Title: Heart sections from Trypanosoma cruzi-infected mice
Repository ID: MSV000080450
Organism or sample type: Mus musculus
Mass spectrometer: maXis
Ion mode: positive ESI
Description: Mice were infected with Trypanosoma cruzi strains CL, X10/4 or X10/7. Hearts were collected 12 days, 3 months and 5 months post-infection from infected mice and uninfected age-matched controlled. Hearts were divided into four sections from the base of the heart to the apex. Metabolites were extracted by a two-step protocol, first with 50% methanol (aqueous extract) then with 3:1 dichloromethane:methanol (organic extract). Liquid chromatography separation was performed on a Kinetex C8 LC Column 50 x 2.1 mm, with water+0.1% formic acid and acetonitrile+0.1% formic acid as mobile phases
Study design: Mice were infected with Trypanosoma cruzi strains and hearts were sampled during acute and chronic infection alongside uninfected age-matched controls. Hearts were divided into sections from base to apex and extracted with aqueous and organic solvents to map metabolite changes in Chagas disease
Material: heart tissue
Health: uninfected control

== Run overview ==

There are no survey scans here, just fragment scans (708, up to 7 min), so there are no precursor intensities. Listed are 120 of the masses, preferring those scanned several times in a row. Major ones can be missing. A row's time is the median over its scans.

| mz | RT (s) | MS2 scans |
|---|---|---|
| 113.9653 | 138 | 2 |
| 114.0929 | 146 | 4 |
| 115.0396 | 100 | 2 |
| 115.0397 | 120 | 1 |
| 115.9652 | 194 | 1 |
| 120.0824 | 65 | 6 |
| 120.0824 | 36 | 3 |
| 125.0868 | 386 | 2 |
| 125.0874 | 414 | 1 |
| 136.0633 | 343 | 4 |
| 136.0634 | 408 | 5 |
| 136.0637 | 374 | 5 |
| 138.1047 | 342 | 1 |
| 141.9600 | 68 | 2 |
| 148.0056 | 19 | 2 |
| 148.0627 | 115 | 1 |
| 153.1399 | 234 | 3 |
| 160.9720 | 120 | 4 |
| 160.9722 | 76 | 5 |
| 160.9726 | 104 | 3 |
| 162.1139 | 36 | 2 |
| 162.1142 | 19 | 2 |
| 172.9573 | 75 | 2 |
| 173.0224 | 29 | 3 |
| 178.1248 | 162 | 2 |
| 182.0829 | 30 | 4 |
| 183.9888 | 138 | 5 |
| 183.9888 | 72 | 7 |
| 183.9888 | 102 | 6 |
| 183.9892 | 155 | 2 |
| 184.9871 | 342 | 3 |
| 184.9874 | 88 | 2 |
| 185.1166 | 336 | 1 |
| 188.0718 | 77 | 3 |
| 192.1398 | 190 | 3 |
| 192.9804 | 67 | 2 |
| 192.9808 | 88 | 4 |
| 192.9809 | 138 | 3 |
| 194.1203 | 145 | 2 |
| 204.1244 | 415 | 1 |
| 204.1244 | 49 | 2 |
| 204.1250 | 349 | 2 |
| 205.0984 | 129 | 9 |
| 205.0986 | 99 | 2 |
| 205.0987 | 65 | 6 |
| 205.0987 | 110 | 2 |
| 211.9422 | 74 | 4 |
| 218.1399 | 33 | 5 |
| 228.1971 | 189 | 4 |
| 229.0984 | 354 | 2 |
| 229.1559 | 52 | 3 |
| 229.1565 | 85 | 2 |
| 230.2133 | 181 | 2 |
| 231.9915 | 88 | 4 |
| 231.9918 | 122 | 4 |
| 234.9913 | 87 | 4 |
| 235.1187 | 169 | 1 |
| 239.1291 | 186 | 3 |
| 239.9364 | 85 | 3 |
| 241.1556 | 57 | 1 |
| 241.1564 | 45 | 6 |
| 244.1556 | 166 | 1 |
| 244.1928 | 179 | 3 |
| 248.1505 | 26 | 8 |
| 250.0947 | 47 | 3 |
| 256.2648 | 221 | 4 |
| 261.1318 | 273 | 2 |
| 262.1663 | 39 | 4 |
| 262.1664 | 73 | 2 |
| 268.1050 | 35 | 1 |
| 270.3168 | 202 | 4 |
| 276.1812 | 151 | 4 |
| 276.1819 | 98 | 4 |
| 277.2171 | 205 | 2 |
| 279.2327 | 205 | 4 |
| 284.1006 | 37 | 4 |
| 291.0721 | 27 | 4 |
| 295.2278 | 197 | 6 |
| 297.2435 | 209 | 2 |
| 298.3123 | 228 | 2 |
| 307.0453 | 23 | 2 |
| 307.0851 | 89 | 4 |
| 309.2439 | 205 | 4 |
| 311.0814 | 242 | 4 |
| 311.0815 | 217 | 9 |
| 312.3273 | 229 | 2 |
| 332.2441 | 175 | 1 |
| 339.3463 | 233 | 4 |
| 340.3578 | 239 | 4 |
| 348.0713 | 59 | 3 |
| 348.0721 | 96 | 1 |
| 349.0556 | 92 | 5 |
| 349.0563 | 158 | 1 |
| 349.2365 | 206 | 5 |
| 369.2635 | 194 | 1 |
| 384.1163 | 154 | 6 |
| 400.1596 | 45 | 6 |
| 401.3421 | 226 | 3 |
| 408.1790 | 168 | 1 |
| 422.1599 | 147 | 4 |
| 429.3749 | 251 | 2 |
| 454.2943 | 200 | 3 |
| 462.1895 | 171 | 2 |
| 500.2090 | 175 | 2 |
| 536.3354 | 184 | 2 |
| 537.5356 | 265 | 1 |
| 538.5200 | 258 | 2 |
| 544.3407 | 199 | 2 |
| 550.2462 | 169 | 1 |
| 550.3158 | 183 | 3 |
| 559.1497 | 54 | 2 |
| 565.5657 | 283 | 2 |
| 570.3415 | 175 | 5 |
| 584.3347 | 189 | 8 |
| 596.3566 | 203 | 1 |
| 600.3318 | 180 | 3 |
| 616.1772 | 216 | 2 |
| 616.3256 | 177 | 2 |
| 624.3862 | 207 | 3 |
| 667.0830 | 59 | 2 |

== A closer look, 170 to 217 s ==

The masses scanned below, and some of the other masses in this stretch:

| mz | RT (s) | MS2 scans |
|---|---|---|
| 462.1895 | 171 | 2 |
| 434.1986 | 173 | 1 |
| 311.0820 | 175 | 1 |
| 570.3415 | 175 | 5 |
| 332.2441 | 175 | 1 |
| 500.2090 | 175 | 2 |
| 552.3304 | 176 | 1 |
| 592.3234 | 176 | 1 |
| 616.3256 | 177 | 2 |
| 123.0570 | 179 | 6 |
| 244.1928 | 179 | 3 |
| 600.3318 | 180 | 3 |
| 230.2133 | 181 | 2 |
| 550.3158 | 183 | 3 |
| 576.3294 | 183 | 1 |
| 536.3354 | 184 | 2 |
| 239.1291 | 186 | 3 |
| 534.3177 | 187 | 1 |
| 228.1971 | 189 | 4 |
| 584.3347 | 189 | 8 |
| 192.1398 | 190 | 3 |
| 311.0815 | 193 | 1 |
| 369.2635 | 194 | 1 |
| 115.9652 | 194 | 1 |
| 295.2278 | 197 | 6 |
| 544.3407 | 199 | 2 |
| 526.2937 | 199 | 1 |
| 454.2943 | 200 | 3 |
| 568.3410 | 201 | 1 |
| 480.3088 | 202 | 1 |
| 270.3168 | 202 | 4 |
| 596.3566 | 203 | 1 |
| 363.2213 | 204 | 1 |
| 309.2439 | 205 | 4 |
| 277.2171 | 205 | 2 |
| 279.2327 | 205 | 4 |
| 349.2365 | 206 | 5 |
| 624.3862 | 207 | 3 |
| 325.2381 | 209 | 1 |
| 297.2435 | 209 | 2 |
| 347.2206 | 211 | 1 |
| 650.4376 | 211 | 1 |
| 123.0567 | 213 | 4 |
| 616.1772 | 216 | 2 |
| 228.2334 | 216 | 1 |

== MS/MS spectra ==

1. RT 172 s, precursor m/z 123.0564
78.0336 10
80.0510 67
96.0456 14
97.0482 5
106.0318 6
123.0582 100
Mass differences fit HCN to 96.0456, HNCO to 80.0510. Low-mass fragments fit 80.0510 C5H6N+. Candidate ion formulas, none certain: C6H7N2O+, score 0.57. If right, neutral C6H6N2O, [M+H]+. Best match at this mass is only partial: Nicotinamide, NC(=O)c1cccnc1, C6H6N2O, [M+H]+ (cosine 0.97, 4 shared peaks).

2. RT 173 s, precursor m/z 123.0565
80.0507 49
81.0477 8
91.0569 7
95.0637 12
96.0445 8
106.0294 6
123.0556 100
Mass differences fit NH3 to 106.0294, HCN to 96.0445, HNCO to 80.0507. Likely Nicotinamide, NC(=O)c1cccnc1 (C6H6N2O, [M+H]+). This scan alone may not settle the call. Confidence 0.72.
Ranked candidates for C6H6N2O [M+H]+: Nicotinamide, NC(=O)c1cccnc1: 72% | not listed: 28%

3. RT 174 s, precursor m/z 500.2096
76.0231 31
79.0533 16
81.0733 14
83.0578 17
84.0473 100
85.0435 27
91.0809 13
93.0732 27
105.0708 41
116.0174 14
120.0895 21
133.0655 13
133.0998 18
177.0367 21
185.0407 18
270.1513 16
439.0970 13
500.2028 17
Low-mass fragments fit 105.0708 C8H9+. Formula: undetermined. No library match.

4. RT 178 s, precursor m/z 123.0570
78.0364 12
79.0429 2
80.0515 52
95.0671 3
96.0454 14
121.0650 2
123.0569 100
Mass differences fit HCN to 96.0454, HNCO to 80.0515, CH3NO to 78.0364. Formula: undetermined. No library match.

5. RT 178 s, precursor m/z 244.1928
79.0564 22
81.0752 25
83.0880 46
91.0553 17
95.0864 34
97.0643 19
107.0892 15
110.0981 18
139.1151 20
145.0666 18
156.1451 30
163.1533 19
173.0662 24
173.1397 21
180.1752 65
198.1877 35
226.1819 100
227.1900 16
Mass differences fit H2O to 226.1819, CH2O2 to 198.1877, CH2O2 + H2O to 180.1752. Fragments: 226.1819 C13H24NO2+, 180.1752 C12H22N+, 110.0981 C7H12N+, 97.0643 C6H9O+, 95.0864 C7H11+, 91.0553 C7H7+. Ion C13H26NO3+, likely [M+H]+ of C13H25NO3; structure open.

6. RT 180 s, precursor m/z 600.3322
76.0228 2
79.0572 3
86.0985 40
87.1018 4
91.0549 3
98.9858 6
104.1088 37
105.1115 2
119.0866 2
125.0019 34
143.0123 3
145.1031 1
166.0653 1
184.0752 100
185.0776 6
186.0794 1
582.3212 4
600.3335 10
Ion C30H51NO9P+, likely [M+H]+ of C30H50NO9P; structure open. Confidence 0.73. Class: Glycerophospholipids.

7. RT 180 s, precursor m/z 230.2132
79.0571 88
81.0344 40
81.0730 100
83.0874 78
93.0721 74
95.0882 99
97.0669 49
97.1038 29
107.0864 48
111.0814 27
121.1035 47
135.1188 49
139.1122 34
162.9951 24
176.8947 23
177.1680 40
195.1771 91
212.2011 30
Mass differences fit H2O to 212.2011, H2O + NH3 to 195.1771. Ion formula probably C13H28NO2+. This scan alone may not settle the call. Much of the strong signal is not assigned to this ion.

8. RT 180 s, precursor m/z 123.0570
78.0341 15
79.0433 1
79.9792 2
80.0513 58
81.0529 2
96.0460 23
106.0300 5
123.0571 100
Mass differences fit HCN to 96.0460, HNCO to 80.0513. Low-mass fragments fit 96.0460 C5H6NO+, 78.0341 C5H4N+. Formula: undetermined. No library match.

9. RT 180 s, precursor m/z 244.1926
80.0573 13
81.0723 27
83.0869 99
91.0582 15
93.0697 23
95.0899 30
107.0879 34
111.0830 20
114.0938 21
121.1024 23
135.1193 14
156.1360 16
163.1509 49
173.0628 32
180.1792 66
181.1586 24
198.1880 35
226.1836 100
Mass differences fit H2O to 226.1836, CH2O2 to 198.1880. Fragment formulas: 181.1586 C12H21O+, 121.1024 C9H13+, 93.0697 C7H9+, 83.0869 C6H11+. The ion is C13H26NO3+. Much of the strong signal is not assigned to this ion.

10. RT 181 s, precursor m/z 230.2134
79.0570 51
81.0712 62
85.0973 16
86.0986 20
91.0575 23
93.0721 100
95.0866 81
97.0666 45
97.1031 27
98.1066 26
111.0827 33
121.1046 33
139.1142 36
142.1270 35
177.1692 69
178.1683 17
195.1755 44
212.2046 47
Mass differences fit H2O + NH3 to 195.1755. The ion is C13H28NO2+. This scan alone may not settle the call. Much of the strong signal is not assigned to this ion.

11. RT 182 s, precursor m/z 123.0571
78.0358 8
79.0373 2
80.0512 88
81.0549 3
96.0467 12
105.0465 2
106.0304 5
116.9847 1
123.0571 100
Mass differences fit HCN to 96.0467, HNCO to 80.0512. Formula: undetermined. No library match.

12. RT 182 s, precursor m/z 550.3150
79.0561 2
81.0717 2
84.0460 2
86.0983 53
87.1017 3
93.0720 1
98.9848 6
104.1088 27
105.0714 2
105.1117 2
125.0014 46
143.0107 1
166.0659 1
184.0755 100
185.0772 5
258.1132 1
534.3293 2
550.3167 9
Fragment formulas: 184.0755 C12H10NO+, 125.0014 C2H6O4P+. The ion is C26H49NO9P+. Confidence 0.93. Class: Glycerophospholipids.

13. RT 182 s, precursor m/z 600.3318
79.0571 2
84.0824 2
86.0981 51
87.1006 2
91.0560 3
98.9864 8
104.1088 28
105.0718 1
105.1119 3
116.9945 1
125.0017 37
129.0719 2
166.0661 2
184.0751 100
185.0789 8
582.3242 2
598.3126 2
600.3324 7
Ion C30H51NO9P+, likely [M+H]+ of C30H50NO9P; structure open. Confidence 0.72. Class: Glycerophospholipids.

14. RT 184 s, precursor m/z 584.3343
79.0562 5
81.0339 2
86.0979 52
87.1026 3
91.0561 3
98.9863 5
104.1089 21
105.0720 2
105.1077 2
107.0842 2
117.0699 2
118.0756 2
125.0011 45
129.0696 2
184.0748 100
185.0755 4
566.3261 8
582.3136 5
Fragment formulas: 566.3261 C30H49NO7P+, 125.0011 C2H6O4P+, 86.0979 C5H12N+. Tentatively the lipid LPC 22:6;O (C30H50NO8P, [M+H]+). Confidence 0.58.

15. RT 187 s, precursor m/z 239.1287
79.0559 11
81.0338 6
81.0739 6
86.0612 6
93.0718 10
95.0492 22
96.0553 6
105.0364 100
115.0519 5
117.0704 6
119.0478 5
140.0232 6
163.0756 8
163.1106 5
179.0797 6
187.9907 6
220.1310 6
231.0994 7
Peaks explained: 163.1106 C11H15O+, 163.0756 C10H11O2+, 117.0704 C9H9+, 95.0492 C6H7O+, 81.0338 C5H5O+, 79.0559 C6H7+. Ion formula probably C13H19O4+. Much of the strong signal is not assigned to this ion.

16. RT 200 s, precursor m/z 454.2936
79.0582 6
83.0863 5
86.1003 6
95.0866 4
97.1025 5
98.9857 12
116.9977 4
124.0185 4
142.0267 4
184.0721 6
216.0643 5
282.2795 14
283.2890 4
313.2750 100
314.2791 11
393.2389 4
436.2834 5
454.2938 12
Fragment formulas: 313.2750 C19H37O3+, 282.2795 C18H36NO+, 184.0721 C5H15NO4P+, 98.9857 H4O4P+. The ion is C21H45NO7P+. Confidence 1.00. Class: Glycerophospholipids.

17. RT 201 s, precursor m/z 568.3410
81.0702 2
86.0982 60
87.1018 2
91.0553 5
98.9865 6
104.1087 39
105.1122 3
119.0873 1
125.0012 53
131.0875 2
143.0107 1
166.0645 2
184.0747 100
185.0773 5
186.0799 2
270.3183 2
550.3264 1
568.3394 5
Peaks explained: 125.0012 C2H6O4P+, 104.1087 C5H14NO+, 86.0982 C5H12N+. LPC 22:6, C30H50NO7P, [M+H]+ (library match). Belongs to lysophosphatidylcholine.

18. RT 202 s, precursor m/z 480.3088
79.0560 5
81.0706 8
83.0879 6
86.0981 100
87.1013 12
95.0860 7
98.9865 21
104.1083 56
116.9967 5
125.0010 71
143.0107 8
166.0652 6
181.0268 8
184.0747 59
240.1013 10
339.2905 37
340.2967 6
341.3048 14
Assigned product ions: 125.0010 C2H6O4P+, 104.1083 C5H14NO+, 86.0981 C5H12N+. The ion is C23H47NO7P+. Confidence 1.00. Class: Glycerophospholipids.

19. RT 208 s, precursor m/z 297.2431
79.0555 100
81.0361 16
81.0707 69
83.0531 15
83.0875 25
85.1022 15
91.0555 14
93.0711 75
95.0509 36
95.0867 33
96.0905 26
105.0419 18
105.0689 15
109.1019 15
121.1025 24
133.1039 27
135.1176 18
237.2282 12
The ion is C18H33O3+. Confidence 1.00.

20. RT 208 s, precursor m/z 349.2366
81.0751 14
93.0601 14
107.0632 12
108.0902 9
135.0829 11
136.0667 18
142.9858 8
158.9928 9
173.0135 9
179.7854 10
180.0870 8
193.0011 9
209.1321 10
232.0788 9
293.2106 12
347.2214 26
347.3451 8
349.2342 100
The ion is C21H33O4+. This scan alone may not settle the call.

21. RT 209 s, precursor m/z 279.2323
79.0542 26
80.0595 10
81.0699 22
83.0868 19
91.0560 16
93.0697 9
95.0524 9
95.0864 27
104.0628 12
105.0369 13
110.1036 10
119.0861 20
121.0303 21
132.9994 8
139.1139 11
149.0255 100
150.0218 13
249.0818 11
The ion is C18H31O2+. This scan alone may not settle the call. Much of the strong signal is not assigned to this ion.

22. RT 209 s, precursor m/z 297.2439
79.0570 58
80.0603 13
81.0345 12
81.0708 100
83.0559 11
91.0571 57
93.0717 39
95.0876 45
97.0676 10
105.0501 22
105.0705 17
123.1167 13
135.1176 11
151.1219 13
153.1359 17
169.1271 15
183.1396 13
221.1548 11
Assigned product ions: 105.0705 C8H9+, 81.0708 C6H9+. Ion formula probably C18H33O3+. Much of the strong signal is not assigned to this ion.

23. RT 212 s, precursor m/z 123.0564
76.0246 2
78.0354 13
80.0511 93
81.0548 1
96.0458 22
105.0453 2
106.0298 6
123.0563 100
Mass differences fit HCN to 96.0458, HNCO to 80.0511, CH3NO to 78.0354. Likely Nicotinamide, NC(=O)c1cccnc1 (C6H6N2O, [M+H]+). Confidence 0.78. Class: Pyridines and derivatives. This scan alone may not settle the call.
Ranked candidates for C6H6N2O [M+H]+: Nicotinamide, NC(=O)c1cccnc1: 78% | not listed: 22%

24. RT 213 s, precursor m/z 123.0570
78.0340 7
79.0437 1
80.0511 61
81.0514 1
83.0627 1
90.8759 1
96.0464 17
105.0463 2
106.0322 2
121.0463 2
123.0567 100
Ion formula probably C4H12O2P+. Possibly formed in the source.

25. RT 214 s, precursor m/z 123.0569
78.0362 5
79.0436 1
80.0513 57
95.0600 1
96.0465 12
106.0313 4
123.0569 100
Mass differences fit HCN to 96.0465, HNCO to 80.0513. Formula: undetermined. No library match.

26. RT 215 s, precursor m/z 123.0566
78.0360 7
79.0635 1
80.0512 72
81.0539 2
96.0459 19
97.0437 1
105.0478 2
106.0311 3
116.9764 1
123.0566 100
Peaks explained: 96.0459 C5H6NO+, 80.0512 C5H6N+. [M+H]+ of C6H6N2O: Nicotinamide, NC(=O)c1cccnc1. Confidence 0.91. Class: Pyridines and derivatives.
Ranked candidates for C6H6N2O [M+H]+: Nicotinamide, NC(=O)c1cccnc1: 91% | not listed: 9%

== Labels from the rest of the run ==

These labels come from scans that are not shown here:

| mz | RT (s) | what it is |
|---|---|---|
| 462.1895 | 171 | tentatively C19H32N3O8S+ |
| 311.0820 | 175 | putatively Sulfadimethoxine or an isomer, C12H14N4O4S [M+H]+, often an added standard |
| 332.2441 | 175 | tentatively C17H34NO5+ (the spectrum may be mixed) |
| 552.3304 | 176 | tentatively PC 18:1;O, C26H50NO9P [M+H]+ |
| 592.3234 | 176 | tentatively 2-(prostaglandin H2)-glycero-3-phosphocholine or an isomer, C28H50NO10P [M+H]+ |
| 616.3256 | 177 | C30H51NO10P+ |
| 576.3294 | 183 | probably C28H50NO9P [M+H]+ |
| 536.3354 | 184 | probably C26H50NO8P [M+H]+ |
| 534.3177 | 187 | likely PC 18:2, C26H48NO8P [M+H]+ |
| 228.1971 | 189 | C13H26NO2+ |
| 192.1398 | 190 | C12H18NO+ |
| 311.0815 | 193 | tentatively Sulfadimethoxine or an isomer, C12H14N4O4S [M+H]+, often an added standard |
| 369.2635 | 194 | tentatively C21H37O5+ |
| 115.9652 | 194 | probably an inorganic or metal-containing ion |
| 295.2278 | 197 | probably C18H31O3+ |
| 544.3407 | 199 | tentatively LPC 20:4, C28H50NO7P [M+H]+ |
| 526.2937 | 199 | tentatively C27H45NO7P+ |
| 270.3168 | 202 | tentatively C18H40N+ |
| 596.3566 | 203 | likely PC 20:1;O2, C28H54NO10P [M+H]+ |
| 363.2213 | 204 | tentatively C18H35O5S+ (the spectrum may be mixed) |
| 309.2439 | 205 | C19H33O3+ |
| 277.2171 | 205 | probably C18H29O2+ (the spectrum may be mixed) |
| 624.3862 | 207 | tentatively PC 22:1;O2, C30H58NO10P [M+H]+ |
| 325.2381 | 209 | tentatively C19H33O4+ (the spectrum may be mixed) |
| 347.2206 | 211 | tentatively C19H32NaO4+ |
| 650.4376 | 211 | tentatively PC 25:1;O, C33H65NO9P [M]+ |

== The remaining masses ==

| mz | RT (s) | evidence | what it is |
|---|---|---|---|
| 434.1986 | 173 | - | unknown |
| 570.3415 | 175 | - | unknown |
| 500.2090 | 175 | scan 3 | unknown |
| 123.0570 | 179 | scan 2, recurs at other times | likely Nicotinamide, C6H6N2O [M+H]+ (perhaps background, or a peak's tail) |
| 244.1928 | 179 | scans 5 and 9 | probably C13H25NO3 [M+H]+ |
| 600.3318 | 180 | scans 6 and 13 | probably C30H50NO9P [M+H]+ |
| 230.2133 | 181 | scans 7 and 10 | tentatively C13H28NO2+ (the spectrum may be mixed) |
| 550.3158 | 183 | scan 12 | C26H49NO9P+ |
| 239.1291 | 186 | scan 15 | tentatively C13H19O4+ (the spectrum may be mixed) |
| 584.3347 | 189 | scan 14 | tentatively LPC 22:6;O, C30H50NO8P [M+H]+ |
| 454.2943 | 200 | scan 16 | C21H45NO7P+ |
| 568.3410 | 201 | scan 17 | putatively LPC 22:6, C30H50NO7P [M+H]+ |
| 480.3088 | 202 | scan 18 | C23H47NO7P+ |
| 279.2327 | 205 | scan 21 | probably C18H31O2+ (the spectrum may be mixed) |
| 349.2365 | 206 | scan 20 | probably C21H33O4+ |
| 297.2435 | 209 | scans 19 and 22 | C18H33O3+ |
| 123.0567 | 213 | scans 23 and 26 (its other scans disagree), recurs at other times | likely Nicotinamide, C6H6N2O [M+H]+ (perhaps background, or a peak's tail) |
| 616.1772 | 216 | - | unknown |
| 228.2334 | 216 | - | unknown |